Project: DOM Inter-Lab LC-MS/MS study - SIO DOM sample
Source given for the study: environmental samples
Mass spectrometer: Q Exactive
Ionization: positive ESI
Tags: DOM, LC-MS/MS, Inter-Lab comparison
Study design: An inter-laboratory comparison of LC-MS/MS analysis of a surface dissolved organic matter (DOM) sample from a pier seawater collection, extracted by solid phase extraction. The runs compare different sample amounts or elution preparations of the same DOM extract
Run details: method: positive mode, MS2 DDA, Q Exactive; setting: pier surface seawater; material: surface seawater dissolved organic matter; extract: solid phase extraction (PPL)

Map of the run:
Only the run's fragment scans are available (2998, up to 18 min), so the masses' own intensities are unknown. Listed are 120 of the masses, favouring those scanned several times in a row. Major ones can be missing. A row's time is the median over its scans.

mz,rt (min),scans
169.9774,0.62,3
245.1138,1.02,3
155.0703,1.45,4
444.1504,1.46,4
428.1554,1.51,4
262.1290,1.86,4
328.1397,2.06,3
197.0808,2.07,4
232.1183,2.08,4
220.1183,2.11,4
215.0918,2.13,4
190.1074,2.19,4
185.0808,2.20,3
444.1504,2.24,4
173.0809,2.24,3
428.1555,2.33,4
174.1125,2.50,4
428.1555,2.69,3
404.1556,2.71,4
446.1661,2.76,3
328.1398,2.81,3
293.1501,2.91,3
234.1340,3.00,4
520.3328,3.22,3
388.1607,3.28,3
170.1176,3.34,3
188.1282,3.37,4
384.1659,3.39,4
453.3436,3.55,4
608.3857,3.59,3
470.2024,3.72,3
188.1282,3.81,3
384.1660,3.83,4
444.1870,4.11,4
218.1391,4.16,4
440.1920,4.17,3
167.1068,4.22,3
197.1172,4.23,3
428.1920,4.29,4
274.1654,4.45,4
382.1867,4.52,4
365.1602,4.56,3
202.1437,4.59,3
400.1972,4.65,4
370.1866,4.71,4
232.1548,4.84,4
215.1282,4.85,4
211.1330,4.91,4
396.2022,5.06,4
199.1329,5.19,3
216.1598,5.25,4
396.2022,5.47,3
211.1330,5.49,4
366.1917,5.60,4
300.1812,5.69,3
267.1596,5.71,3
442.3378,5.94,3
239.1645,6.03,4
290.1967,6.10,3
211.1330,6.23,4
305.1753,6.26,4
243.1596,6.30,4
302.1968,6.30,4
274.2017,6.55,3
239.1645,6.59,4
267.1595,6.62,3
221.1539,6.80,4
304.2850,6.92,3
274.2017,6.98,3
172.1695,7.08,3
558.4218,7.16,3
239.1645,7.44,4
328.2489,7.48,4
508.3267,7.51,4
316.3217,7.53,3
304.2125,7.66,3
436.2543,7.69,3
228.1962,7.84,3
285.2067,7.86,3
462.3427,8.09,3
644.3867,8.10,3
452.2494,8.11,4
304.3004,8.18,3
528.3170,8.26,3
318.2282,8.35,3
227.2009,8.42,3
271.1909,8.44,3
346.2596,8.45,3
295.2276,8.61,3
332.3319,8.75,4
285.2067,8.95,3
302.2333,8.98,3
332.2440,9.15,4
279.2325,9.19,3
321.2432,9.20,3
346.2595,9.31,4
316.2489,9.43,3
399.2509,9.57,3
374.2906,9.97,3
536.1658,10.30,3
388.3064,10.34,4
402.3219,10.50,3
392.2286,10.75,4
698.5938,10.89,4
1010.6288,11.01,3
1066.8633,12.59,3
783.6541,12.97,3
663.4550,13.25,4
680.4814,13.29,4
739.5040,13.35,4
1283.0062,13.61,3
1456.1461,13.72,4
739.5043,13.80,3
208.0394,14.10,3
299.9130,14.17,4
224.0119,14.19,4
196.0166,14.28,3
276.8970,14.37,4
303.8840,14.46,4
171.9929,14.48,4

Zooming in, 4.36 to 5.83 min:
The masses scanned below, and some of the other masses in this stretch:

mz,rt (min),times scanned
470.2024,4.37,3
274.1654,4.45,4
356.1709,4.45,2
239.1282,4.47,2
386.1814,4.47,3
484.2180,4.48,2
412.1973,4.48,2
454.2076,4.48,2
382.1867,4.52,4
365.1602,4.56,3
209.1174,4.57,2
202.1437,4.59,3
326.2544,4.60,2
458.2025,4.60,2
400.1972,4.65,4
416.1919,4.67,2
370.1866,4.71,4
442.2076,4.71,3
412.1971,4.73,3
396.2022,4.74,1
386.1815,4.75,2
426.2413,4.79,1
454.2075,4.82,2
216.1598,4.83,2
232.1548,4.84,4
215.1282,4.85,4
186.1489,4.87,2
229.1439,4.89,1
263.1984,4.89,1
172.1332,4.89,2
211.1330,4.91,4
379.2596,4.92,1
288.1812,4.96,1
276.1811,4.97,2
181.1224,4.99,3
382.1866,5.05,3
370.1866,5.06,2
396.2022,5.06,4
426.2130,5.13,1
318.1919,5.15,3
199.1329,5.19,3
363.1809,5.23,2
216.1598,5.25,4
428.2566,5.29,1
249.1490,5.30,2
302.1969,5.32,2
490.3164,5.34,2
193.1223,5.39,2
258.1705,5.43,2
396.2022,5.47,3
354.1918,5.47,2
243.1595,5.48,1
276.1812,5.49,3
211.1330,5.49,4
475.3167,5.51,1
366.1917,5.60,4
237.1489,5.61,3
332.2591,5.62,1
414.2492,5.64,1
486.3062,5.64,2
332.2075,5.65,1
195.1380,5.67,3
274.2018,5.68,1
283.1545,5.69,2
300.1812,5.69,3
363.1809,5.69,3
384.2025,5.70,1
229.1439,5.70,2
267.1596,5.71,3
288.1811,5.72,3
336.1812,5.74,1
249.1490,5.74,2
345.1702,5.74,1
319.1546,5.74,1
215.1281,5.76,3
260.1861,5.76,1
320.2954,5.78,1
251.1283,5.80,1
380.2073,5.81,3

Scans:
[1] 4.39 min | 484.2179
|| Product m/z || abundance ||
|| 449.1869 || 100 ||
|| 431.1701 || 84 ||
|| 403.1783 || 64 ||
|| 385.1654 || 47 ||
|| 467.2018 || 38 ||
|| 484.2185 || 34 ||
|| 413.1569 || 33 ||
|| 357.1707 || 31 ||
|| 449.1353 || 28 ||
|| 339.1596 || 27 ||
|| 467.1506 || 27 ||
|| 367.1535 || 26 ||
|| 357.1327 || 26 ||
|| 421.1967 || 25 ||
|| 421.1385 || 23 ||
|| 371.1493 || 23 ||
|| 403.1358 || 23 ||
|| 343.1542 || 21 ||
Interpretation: Ion formula C23H34NO10+; adduct and structure open.
Peak formulas, by exact mass:
- 339.1596 = C21H23O4+
- 343.1542 = C20H23O5+
- 357.1327 = C20H21O6+
- 357.1707 = C21H25O5+
- 367.1535 = C22H23O5+
- 371.1493 = C21H23O6+
- 385.1654 = C22H25O6+
- 421.1967 = C18H31NO10+•
- 431.1701 = C23H27O8+
- 484.2185 = C23H34NO10+ (precursor)

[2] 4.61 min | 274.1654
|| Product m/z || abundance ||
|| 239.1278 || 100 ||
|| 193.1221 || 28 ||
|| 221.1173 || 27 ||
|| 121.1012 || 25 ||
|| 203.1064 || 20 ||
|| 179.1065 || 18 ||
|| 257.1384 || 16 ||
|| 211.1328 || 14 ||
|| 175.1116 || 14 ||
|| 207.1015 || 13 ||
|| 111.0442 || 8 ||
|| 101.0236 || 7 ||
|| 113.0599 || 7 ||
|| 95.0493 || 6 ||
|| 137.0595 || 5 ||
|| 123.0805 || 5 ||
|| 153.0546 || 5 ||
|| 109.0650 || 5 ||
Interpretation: Likely formula C13H20O5 ([M+NH4]+, ion C13H24NO5+).
Peak formulas, by exact mass:
- 95.0493 = C6H7O+
- 101.0236 = C4H5O3+
- 109.0650 = C7H9O+
- 111.0442 = C6H7O2+
- 113.0599 = C6H9O2+
- 137.0595 = C8H9O2+
- 175.1116 = C12H15O+
- 179.1065 = C11H15O2+
- 193.1221 = C12H17O2+
- 203.1064 = C13H15O2+
- 207.1015 = C12H15O3+
- 211.1328 = C12H19O3+
- 221.1173 = C13H17O3+
- 239.1278 = C13H19O4+
- 257.1384 = C13H21O5+

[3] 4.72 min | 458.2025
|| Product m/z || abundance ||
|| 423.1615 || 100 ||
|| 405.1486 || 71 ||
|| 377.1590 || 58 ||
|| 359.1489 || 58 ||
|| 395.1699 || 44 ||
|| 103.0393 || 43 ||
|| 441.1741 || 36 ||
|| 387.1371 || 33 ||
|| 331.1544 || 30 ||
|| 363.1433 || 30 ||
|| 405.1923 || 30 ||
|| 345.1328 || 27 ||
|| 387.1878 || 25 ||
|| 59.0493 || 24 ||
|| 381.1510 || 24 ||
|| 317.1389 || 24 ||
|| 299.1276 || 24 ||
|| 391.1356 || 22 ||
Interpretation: Ion formula C21H32NO10+; adduct and structure open.
Peak formulas, by exact mass:
- 59.0493 = C3H7O+
- 103.0393 = C4H7O3+
- 299.1276 = C18H19O4+
- 317.1389 = C18H21O5+
- 331.1544 = C19H23O5+
- 345.1328 = C19H21O6+
- 359.1489 = C20H23O6+
- 363.1433 = C19H23O7+
- 377.1590 = C20H25O7+
- 387.1878 = C18H29NO8+•
- 395.1699 = C20H27O8+
- 441.1741 = C21H29O10+

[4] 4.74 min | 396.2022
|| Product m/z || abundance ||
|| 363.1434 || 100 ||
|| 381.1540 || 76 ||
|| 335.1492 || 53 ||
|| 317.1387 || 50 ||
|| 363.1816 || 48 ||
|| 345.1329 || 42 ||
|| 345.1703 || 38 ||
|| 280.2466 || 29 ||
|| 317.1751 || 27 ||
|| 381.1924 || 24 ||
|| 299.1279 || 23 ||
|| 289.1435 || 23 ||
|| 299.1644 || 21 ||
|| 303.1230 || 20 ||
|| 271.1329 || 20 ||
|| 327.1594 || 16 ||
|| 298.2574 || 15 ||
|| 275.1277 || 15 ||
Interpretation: Likely formula C20H26O7 ([M+NH4]+, ion C20H30NO7+).

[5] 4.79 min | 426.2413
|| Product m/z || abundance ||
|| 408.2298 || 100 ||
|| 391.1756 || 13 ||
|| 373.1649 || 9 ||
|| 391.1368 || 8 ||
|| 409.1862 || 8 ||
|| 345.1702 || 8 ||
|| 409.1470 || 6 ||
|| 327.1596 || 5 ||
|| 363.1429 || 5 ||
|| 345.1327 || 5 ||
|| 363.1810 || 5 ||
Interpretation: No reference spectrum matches. Formula candidates: C22H37NO5P+ 0.65. If right, neutral C22H36NO5P, [M+H]+. Losses from the precursor: H2O to 408.2298.

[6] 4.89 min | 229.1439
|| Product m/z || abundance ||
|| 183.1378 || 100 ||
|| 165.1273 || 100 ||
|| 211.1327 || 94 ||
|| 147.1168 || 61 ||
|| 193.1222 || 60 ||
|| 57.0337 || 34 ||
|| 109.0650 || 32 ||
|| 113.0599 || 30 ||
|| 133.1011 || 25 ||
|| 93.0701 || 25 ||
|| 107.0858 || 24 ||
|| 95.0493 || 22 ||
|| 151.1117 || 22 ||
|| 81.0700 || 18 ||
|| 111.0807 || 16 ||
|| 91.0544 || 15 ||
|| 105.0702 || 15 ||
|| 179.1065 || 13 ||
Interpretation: A weak lead: FA 12:2;O2, C12H20O4, [M+H]+.
Peak formulas, by exact mass:
- 57.0337 = C3H5O+
- 81.0700 = C6H9+
- 91.0544 = C7H7+
- 93.0701 = C7H9+
- 95.0493 = C6H7O+
- 105.0702 = C8H9+
- 107.0858 = C8H11+
- 109.0650 = C7H9O+
- 111.0807 = C7H11O+
- 113.0599 = C6H9O2+
- 133.1011 = C10H13+
- 147.1168 = C11H15+
- 151.1117 = C10H15O+
- 165.1273 = C11H17O+
- 179.1065 = C11H15O2+
- 183.1378 = C11H19O2+
- 193.1222 = C12H17O2+
- 211.1327 = C12H19O3+

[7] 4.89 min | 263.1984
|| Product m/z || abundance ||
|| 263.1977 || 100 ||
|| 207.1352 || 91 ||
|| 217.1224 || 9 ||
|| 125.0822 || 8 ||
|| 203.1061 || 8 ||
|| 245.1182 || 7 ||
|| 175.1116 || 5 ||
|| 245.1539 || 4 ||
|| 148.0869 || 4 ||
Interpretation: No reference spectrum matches. No confident formula. Losses from the precursor: C4H8 to 207.1352. Fragments with one fitting formula: 125.0822 C5H9N4+.

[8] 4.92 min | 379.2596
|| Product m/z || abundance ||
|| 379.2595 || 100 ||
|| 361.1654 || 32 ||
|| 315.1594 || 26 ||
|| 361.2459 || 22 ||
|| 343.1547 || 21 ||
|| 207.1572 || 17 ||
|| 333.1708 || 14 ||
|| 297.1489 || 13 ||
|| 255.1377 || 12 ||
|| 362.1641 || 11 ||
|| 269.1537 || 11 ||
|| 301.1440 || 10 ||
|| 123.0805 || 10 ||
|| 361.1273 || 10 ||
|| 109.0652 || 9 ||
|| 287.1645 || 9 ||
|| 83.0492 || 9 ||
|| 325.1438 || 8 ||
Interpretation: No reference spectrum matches. No confident formula. Fragments with one fitting formula: 109.0652 C7H9O+, 83.0492 C5H7O+.

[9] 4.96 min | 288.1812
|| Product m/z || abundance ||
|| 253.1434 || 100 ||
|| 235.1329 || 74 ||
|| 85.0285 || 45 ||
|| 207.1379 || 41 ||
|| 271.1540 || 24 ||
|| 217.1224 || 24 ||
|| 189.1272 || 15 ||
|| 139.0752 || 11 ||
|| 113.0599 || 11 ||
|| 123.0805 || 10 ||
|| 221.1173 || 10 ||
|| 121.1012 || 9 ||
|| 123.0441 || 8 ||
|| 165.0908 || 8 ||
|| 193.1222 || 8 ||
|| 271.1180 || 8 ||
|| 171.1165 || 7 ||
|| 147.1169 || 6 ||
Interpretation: Lipid: CAR 7:1;O (C14H25NO5, [M+H]+).
Peak formulas, by exact mass:
- 85.0285 = C4H5O2+
- 113.0599 = C6H9O2+
- 123.0441 = C7H7O2+
- 139.0752 = C8H11O2+
- 147.1169 = C11H15+
- 171.1165 = C13H15+
- 189.1272 = C13H17O+
- 193.1222 = C12H17O2+
- 207.1379 = C13H19O2+
- 217.1224 = C14H17O2+
- 221.1173 = C13H17O3+
- 235.1329 = C14H19O3+
- 253.1434 = C14H21O4+
- 271.1540 = C14H23O5+

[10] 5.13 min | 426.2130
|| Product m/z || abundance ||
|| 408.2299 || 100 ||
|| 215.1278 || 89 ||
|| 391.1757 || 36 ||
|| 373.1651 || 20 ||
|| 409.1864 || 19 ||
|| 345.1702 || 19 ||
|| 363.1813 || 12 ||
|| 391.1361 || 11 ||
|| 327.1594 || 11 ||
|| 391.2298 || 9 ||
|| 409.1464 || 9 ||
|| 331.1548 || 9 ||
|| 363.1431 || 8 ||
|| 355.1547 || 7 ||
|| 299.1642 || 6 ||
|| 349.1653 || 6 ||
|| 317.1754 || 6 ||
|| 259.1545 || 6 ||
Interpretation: Likely formula C21H28O8 ([M+NH4]+, ion C21H32NO8+).
Peak formulas, by exact mass:
- 215.1278 = C11H19O4+
- 259.1545 = C13H23O5+
- 299.1642 = C19H23O3+
- 317.1754 = C19H25O4+
- 327.1594 = C20H23O4+
- 331.1548 = C19H23O5+
- 345.1702 = C20H25O5+
- 349.1653 = C19H25O6+
- 355.1547 = C21H23O5+
- 363.1431 = C19H23O7+
- 363.1813 = C20H27O6+
- 373.1651 = C21H25O6+
- 391.1757 = C21H27O7+
- 409.1864 = C21H29O8+

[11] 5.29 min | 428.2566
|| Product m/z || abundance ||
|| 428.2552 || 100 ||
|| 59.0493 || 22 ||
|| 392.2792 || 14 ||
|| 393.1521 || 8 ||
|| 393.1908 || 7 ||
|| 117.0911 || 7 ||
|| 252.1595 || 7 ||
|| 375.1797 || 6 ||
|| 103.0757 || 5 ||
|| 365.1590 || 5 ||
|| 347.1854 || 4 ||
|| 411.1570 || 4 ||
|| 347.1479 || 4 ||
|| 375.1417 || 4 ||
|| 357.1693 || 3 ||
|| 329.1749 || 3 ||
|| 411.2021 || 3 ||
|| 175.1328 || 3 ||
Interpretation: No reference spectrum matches. No confident formula. Losses from the precursor: HCl to 392.2792. Fragments with one fitting formula: 117.0911 C6H13O2+, 103.0757 C5H11O2+, 59.0493 C3H7O+.

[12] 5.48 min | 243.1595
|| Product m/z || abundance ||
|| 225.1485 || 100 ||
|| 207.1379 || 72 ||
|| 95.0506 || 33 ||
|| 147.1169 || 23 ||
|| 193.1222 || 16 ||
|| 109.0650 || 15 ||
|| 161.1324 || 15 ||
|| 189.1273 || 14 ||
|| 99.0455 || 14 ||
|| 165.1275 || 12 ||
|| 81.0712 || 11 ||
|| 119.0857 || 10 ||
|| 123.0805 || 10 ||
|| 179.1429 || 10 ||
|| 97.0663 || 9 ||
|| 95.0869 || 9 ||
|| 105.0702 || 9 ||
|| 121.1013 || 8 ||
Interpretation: Likely formula C13H22O4 ([M+H]+, ion C13H23O4+).
Peak formulas, by exact mass:
- 105.0702 = C8H9+
- 109.0650 = C7H9O+
- 119.0857 = C9H11+
- 147.1169 = C11H15+
- 161.1324 = C12H17+
- 165.1275 = C11H17O+
- 179.1429 = C12H19O+
- 189.1273 = C13H17O+
- 193.1222 = C12H17O2+
- 207.1379 = C13H19O2+
- 225.1485 = C13H21O3+

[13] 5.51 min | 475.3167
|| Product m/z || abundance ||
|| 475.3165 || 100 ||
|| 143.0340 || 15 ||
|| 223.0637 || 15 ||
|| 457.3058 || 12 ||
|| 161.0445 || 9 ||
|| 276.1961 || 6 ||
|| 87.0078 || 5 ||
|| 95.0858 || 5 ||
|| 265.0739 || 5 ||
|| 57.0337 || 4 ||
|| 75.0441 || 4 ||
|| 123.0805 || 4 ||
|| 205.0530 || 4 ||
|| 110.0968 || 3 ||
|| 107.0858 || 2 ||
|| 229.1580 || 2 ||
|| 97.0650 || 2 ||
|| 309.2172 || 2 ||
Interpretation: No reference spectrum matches. Formula candidates: C27H43N2O5+ 0.84. Under C27H43N2O5+: assigned ions: 457.3058 C27H41N2O4+, 309.2172 C17H29N2O3+, 276.1961 C17H26NO2+, 229.1580 C16H21O+, 161.0445 C6H9O5+, 143.0340 C6H7O4+, 110.0968 C7H12N+, 107.0858 C8H11+, 97.0650 C6H9O+, 95.0858 C7H11+, 87.0078 C3H3O3+, 75.0441 C3H7O2+, 57.0337 C3H5O+. Losses from the precursor: H2O to 457.3058.

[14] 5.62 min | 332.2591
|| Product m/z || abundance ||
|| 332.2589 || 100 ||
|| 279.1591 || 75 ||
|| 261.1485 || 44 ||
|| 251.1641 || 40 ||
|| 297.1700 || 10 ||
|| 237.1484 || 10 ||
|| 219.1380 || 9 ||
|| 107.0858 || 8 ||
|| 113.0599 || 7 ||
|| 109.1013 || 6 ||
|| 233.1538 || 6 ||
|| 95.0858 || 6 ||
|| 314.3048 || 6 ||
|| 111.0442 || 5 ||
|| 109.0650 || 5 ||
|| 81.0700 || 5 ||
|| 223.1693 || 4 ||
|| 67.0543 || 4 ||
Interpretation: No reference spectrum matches. No confident formula. Fragments with one fitting formula: 113.0599 C6H9O2+, 111.0442 C6H7O2+, 109.1013 C8H13+, 109.0650 C7H9O+, 107.0858 C8H11+, 95.0858 C7H11+, 81.0700 C6H9+, 67.0543 C5H7+.

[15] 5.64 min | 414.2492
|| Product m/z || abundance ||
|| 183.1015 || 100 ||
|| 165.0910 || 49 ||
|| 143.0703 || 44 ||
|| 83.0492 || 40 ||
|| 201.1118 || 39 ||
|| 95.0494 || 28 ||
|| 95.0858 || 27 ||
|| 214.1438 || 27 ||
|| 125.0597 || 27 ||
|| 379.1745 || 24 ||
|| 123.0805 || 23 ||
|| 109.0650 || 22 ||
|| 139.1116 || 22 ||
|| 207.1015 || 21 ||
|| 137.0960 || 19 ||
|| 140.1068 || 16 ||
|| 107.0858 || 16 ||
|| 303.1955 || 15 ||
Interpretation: Likely formula C21H35NO7 ([M+H]+, ion C21H36NO7+).
Peak formulas, by exact mass:
- 83.0492 = C5H7O+
- 95.0494 = C6H7O+
- 95.0858 = C7H11+
- 107.0858 = C8H11+
- 109.0650 = C7H9O+
- 125.0597 = C7H9O2+
- 137.0960 = C9H13O+
- 139.1116 = C9H15O+
- 140.1068 = C8H14NO+
- 143.0703 = C7H11O3+
- 165.0910 = C10H13O2+
- 183.1015 = C10H15O3+
- 201.1118 = C10H17O4+
- 207.1015 = C12H15O3+
- 214.1438 = C11H20NO3+
- 303.1955 = C19H27O3+

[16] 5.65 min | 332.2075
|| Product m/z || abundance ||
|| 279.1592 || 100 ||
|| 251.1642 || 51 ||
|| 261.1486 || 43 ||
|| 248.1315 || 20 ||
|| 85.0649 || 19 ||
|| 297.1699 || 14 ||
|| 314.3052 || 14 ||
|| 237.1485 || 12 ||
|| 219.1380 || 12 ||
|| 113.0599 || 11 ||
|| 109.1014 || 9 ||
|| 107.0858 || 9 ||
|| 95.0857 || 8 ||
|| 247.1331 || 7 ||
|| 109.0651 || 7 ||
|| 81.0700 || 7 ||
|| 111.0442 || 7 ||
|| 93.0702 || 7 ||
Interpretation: Likely formula C16H26O6 ([M+NH4]+, ion C16H30NO6+).
Peak formulas, by exact mass:
- 81.0700 = C6H9+
- 85.0649 = C5H9O+
- 93.0702 = C7H9+
- 95.0857 = C7H11+
- 107.0858 = C8H11+
- 109.0651 = C7H9O+
- 109.1014 = C8H13+
- 111.0442 = C6H7O2+
- 113.0599 = C6H9O2+
- 219.1380 = C14H19O2+
- 237.1485 = C14H21O3+
- 247.1331 = C15H19O3+
- 251.1642 = C15H23O3+
- 261.1486 = C16H21O3+
- 279.1592 = C16H23O4+
- 297.1699 = C16H25O5+

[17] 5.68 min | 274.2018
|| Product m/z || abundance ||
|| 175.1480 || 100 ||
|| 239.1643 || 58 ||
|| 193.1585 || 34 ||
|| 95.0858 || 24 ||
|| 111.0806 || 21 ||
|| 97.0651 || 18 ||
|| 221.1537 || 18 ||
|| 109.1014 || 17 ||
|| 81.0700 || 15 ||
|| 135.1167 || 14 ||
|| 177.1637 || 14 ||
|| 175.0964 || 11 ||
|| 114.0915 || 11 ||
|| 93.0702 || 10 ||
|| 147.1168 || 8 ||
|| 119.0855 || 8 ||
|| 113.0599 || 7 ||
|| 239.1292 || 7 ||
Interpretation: Likely formula C14H24O4 ([M+NH4]+, ion C14H28NO4+).
Peak formulas, by exact mass:
- 81.0700 = C6H9+
- 93.0702 = C7H9+
- 95.0858 = C7H11+
- 97.0651 = C6H9O+
- 109.1014 = C8H13+
- 111.0806 = C7H11O+
- 113.0599 = C6H9O2+
- 119.0855 = C9H11+
- 135.1167 = C10H15+
- 147.1168 = C11H15+
- 175.0964 = C8H15O4+
- 175.1480 = C13H19+
- 177.1637 = C13H21+
- 193.1585 = C13H21O+
- 221.1537 = C14H21O2+
- 239.1643 = C14H23O3+

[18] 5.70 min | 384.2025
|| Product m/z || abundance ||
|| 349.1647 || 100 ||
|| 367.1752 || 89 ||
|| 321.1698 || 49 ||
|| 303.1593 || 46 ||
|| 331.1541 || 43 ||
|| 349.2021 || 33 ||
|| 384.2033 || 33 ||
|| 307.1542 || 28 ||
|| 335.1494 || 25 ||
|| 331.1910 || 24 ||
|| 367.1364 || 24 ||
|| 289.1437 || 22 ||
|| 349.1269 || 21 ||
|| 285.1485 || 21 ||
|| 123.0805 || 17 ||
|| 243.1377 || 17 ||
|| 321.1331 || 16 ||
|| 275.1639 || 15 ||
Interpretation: Likely formula C19H26O7 ([M+NH4]+, ion C19H30NO7+).
Peak formulas, by exact mass:
- 243.1377 = C16H19O2+
- 275.1639 = C17H23O3+
- 285.1485 = C18H21O3+
- 289.1437 = C17H21O4+
- 303.1593 = C18H23O4+
- 307.1542 = C17H23O5+
- 321.1331 = C17H21O6+
- 321.1698 = C18H25O5+
- 331.1541 = C19H23O5+
- 335.1494 = C18H23O6+
- 349.1647 = C19H25O6+
- 367.1752 = C19H27O7+
- 384.2033 = C19H30NO7+ (precursor)

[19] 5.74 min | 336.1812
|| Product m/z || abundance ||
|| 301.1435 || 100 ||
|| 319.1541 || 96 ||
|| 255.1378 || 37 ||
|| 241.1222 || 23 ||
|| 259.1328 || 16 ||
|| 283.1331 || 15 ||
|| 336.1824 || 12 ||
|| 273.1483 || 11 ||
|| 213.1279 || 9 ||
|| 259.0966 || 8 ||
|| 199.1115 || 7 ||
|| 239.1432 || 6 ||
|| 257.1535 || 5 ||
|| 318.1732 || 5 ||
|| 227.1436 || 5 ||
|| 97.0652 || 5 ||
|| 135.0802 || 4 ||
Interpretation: Ion formula C18H26NO5+; adduct and structure open.
Peak formulas, by exact mass:
- 97.0652 = C6H9O+
- 135.0802 = C9H11O+
- 199.1115 = C14H15O+
- 213.1279 = C15H17O+
- 227.1436 = C16H19O+
- 239.1432 = C17H19O+
- 241.1222 = C16H17O2+
- 255.1378 = C17H19O2+
- 257.1535 = C17H21O2+
- 259.0966 = C15H15O4+
- 259.1328 = C16H19O3+
- 273.1483 = C17H21O3+
- 283.1331 = C18H19O3+
- 301.1435 = C18H21O4+
- 319.1541 = C18H23O5+
- 336.1824 = C18H26NO5+ (precursor)

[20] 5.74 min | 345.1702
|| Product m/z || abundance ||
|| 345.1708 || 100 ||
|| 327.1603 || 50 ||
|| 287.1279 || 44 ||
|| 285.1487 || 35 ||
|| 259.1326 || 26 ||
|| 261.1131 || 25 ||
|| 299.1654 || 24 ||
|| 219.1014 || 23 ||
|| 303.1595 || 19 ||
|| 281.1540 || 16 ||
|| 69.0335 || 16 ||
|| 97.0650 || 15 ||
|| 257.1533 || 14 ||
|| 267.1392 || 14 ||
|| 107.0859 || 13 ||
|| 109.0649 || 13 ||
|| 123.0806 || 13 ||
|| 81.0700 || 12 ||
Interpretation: Ion formula C20H25O5+; adduct and structure open.
Peak formulas, by exact mass:
- 69.0335 = C4H5O+
- 81.0700 = C6H9+
- 97.0650 = C6H9O+
- 107.0859 = C8H11+
- 109.0649 = C7H9O+
- 219.1014 = C13H15O3+
- 257.1533 = C17H21O2+
- 259.1326 = C16H19O3+
- 261.1131 = C15H17O4+
- 267.1392 = C18H19O2+
- 281.1540 = C19H21O2+
- 285.1487 = C18H21O3+
- 287.1279 = C17H19O4+
- 299.1654 = C19H23O3+
- 303.1595 = C18H23O4+
- 327.1603 = C20H23O4+
- 345.1708 = C20H25O5+ (precursor)

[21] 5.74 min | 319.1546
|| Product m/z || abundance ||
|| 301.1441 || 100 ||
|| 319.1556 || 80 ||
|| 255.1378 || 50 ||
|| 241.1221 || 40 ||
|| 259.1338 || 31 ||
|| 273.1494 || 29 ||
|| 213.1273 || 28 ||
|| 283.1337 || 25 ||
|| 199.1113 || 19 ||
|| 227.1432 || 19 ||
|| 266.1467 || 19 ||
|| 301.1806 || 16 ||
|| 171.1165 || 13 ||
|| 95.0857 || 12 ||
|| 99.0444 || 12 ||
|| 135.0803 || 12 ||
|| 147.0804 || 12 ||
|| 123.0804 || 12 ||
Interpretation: Ion formula C18H23O5+; adduct and structure open.
Peak formulas, by exact mass:
- 95.0857 = C7H11+
- 99.0444 = C5H7O2+
- 135.0803 = C9H11O+
- 147.0804 = C10H11O+
- 171.1165 = C13H15+
- 199.1113 = C14H15O+
- 213.1273 = C15H17O+
- 227.1432 = C16H19O+
- 241.1221 = C16H17O2+
- 255.1378 = C17H19O2+
- 259.1338 = C16H19O3+
- 273.1494 = C17H21O3+
- 283.1337 = C18H19O3+
- 301.1441 = C18H21O4+
- 319.1556 = C18H23O5+ (precursor)

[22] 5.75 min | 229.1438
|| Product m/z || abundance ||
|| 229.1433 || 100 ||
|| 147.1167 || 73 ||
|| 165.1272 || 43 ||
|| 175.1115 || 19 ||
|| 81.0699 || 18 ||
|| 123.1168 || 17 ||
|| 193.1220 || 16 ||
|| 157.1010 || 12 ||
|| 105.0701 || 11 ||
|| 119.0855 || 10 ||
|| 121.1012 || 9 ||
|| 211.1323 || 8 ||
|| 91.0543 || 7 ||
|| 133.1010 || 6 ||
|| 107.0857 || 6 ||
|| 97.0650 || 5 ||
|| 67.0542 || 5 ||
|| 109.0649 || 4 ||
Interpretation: Lipid FA 12:2;O2 (C12H20O4, [M+H]+), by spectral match. Class: fatty acid.
Peak formulas, by exact mass:
- 67.0542 = C5H7+
- 81.0699 = C6H9+
- 91.0543 = C7H7+
- 97.0650 = C6H9O+
- 105.0701 = C8H9+
- 107.0857 = C8H11+
- 109.0649 = C7H9O+
- 119.0855 = C9H11+
- 123.1168 = C9H15+
- 133.1010 = C10H13+
- 147.1167 = C11H15+
- 157.1010 = C12H13+
- 165.1272 = C11H17O+
- 175.1115 = C12H15O+
- 193.1220 = C12H17O2+
- 229.1433 = C12H21O4+ (precursor)

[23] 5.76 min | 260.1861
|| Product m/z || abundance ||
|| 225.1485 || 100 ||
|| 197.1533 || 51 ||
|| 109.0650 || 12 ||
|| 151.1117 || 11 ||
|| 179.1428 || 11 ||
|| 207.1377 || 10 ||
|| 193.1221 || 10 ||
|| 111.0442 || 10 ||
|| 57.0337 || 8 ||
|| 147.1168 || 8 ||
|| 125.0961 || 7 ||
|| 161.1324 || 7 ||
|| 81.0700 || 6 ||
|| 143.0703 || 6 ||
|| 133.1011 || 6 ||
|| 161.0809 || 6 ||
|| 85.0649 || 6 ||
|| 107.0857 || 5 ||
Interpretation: Ion formula C13H26NO4+; adduct and structure open.
Peak formulas, by exact mass:
- 57.0337 = C3H5O+
- 81.0700 = C6H9+
- 85.0649 = C5H9O+
- 107.0857 = C8H11+
- 109.0650 = C7H9O+
- 111.0442 = C6H7O2+
- 125.0961 = C8H13O+
- 133.1011 = C10H13+
- 143.0703 = C7H11O3+
- 147.1168 = C11H15+
- 151.1117 = C10H15O+
- 161.0809 = C7H13O4+
- 161.1324 = C12H17+
- 179.1428 = C12H19O+
- 193.1221 = C12H17O2+
- 197.1533 = C12H21O2+
- 207.1377 = C13H19O2+
- 225.1485 = C13H21O3+

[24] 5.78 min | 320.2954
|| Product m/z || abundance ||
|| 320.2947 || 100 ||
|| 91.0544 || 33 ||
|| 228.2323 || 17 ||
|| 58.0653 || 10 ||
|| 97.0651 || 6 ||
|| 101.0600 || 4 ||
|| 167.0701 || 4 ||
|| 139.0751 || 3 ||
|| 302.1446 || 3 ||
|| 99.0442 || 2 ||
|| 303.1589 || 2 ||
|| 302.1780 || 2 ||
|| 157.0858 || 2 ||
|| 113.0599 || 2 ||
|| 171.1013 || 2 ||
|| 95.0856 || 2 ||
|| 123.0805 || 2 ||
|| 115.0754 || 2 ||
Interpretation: Ion formula C21H38NO+; adduct and structure open. Likely class: Benzene and substituted derivatives.
Possible structures for C21H38NO [M]+ (probability):
- benzyl-(2-hydroxydodecyl)-dimethylazanium, CCCCCCCCCCC(O)C[N+](C)(C)Cc1ccccc1 (0.20)
- benzyl-(7-hydroxydodecyl)-dimethylazanium, CCCCCC(O)CCCCCC[N+](C)(C)Cc1ccccc1 (0.15)
- benzyl-(5-hydroxydodecyl)-dimethylazanium, CCCCCCCC(O)CCCC[N+](C)(C)Cc1ccccc1 (0.06)
- none of these (0.59)
Peak formulas, by exact mass:
- 58.0653 = C3H8N+
- 91.0544 = C7H7+
- 95.0856 = C7H11+
- 97.0651 = C6H9O+
- 228.2323 = C14H30NO+
- 320.2947 = C21H38NO+ (precursor)

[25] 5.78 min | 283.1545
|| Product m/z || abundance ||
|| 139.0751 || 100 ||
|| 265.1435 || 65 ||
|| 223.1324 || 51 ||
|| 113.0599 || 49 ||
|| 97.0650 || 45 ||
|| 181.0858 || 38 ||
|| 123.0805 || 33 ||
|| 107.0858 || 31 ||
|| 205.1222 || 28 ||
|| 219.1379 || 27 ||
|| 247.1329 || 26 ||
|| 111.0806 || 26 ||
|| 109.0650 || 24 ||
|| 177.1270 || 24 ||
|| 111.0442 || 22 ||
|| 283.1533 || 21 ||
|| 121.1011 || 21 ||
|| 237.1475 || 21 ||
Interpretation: Ion formula C15H23O5+; adduct and structure open.
Peak formulas, by exact mass:
- 97.0650 = C6H9O+
- 107.0858 = C8H11+
- 109.0650 = C7H9O+
- 111.0442 = C6H7O2+
- 111.0806 = C7H11O+
- 113.0599 = C6H9O2+
- 139.0751 = C8H11O2+
- 177.1270 = C12H17O+
- 181.0858 = C10H13O3+
- 205.1222 = C13H17O2+
- 219.1379 = C14H19O2+
- 223.1324 = C13H19O3+
- 237.1475 = C14H21O3+
- 247.1329 = C15H19O3+
- 265.1435 = C15H21O4+
- 283.1533 = C15H23O5+ (precursor)

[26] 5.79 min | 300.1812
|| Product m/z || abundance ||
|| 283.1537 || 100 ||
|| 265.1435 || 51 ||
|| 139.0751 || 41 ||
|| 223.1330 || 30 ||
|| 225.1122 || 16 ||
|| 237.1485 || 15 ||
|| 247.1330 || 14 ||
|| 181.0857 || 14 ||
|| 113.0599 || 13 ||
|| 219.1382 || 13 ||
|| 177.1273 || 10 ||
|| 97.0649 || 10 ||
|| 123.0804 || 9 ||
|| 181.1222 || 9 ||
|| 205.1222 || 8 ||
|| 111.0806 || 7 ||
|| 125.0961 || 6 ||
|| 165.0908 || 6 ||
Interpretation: Likely formula C15H22O5 ([M+NH4]+, ion C15H26NO5+).
Peak formulas, by exact mass:
- 97.0649 = C6H9O+
- 111.0806 = C7H11O+
- 113.0599 = C6H9O2+
- 125.0961 = C8H13O+
- 139.0751 = C8H11O2+
- 165.0908 = C10H13O2+
- 177.1273 = C12H17O+
- 181.0857 = C10H13O3+
- 181.1222 = C11H17O2+
- 205.1222 = C13H17O2+
- 219.1382 = C14H19O2+
- 223.1330 = C13H19O3+
- 225.1122 = C12H17O4+
- 237.1485 = C14H21O3+
- 247.1330 = C15H19O3+
- 265.1435 = C15H21O4+
- 283.1537 = C15H23O5+

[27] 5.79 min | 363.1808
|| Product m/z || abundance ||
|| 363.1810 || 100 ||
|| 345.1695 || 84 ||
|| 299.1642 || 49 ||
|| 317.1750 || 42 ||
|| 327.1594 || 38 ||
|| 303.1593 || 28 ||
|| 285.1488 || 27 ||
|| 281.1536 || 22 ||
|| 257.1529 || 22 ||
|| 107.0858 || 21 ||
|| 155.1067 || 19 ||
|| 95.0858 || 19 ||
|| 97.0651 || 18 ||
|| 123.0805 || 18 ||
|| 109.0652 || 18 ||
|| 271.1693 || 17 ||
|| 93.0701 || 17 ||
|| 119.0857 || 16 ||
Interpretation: Ion formula C20H27O6+; adduct and structure open.
Peak formulas, by exact mass:
- 93.0701 = C7H9+
- 95.0858 = C7H11+
- 97.0651 = C6H9O+
- 107.0858 = C8H11+
- 109.0652 = C7H9O+
- 119.0857 = C9H11+
- 155.1067 = C9H15O2+
- 257.1529 = C17H21O2+
- 271.1693 = C18H23O2+
- 281.1536 = C19H21O2+
- 285.1488 = C18H21O3+
- 299.1642 = C19H23O3+
- 303.1593 = C18H23O4+
- 317.1750 = C19H25O4+
- 327.1594 = C20H23O4+
- 345.1695 = C20H25O5+
- 363.1810 = C20H27O6+ (precursor)

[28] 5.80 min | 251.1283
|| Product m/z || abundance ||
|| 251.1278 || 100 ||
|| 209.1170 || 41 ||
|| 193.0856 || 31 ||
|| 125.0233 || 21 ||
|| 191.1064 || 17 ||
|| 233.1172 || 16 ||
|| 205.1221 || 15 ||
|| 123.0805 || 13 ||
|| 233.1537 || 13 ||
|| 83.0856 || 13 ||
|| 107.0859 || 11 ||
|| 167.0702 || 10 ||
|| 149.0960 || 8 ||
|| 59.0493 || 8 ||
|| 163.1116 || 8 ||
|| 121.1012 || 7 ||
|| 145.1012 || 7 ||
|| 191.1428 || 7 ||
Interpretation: Ion formula C14H19O4+; adduct and structure open.
Peak formulas, by exact mass:
- 59.0493 = C3H7O+
- 83.0856 = C6H11+
- 107.0859 = C8H11+
- 125.0233 = C6H5O3+
- 145.1012 = C11H13+
- 149.0960 = C10H13O+
- 163.1116 = C11H15O+
- 167.0702 = C9H11O3+
- 191.1064 = C12H15O2+
- 193.0856 = C11H13O3+
- 205.1221 = C13H17O2+
- 209.1170 = C12H17O3+
- 233.1172 = C14H17O3+
- 251.1278 = C14H19O4+ (precursor)

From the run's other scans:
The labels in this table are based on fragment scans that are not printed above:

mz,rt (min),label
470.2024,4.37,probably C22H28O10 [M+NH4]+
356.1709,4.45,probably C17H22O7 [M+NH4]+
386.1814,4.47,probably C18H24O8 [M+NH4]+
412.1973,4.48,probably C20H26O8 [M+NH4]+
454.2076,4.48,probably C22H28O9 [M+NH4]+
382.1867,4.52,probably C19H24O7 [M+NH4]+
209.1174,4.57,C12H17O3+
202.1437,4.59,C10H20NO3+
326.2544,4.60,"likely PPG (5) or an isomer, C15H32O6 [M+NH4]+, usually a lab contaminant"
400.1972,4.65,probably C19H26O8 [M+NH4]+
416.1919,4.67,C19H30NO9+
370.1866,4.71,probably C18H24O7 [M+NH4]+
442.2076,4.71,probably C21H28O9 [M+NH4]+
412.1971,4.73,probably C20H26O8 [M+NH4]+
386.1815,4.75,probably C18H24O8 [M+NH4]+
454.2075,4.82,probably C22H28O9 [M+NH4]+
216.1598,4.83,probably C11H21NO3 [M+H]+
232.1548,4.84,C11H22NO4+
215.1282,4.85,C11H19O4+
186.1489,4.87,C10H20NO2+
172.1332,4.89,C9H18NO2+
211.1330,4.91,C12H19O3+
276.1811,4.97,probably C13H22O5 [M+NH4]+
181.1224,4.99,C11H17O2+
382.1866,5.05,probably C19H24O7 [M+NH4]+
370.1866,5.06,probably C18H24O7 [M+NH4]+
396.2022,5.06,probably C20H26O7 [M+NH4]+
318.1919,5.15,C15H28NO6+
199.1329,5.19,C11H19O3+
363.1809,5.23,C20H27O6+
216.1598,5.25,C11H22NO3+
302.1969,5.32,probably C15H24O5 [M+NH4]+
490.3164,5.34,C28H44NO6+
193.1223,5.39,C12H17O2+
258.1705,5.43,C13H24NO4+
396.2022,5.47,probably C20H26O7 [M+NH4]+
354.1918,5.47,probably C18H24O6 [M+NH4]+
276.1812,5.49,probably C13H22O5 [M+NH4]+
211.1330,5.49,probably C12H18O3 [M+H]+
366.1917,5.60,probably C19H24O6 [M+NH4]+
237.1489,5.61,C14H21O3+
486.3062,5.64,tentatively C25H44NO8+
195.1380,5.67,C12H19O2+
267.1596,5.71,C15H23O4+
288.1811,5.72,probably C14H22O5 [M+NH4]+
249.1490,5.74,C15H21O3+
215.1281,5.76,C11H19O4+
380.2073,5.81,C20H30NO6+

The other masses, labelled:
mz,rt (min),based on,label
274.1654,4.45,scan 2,probably C13H20O5 [M+NH4]+
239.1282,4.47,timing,probably [M+H-H2O]+ of the molecule that gives 274.1654 (C13H20O5)
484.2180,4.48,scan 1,C23H34NO10+
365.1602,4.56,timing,probably [M+H]+ of the molecule that gives 382.1867 (C19H24O7)
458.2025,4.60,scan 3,C21H32NO10+
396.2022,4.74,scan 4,probably C20H26O7 [M+NH4]+
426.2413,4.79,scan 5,not assigned
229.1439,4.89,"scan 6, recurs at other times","tentatively FA 12:2;O2, C12H20O4 [M+H]+ (perhaps background, or a peak's tail)"
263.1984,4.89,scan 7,not assigned
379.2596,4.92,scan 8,not assigned
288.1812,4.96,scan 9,"CAR 7:1;O, C14H25NO5 [M+H]+"
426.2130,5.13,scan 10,probably C21H28O8 [M+NH4]+
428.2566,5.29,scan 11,not assigned
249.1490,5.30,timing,probably [M+H-2H2O]+ of the molecule that gives 302.1969 (C15H24O5)
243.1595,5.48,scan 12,probably C13H22O4 [M+H]+
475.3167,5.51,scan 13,not assigned
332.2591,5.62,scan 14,not assigned
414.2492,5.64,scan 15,probably C21H35NO7 [M+H]+
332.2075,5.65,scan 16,probably C16H26O6 [M+NH4]+
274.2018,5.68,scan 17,probably C14H24O4 [M+NH4]+
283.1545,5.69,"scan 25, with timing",probably [M+H]+ of the molecule that gives 300.1812 (C15H22O5)
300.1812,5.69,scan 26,probably C15H22O5 [M+NH4]+
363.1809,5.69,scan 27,C20H27O6+
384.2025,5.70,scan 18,probably C19H26O7 [M+NH4]+
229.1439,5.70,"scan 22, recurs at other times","putatively FA 12:2;O2, C12H20O4 [M+H]+ (perhaps background, or a peak's tail)"
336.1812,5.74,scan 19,C18H26NO5+
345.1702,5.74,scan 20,C20H25O5+
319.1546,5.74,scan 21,C18H23O5+
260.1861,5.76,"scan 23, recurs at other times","C13H26NO4+ (perhaps background, or a peak's tail)"
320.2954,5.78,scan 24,C21H38NO+
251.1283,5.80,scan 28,C14H19O4+

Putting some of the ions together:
- At 4.45 min, 2 masses probably come from one molecule, C13H20O5: 274.1654 [M+NH4]+ and 239.1282 [M+H-H2O]+.
- At 4.52 min, 2 masses probably come from one molecule, C19H24O7: 382.1867 [M+NH4]+ and 365.1602 [M+H]+.
- At 5.32 min, 2 masses probably come from one molecule, C15H24O5: 302.1969 [M+NH4]+ and 249.1490 [M+H-2H2O]+.
- At 5.69 min, 2 masses probably come from one molecule, C15H22O5: 300.1812 [M+NH4]+ and 283.1545 [M+H]+.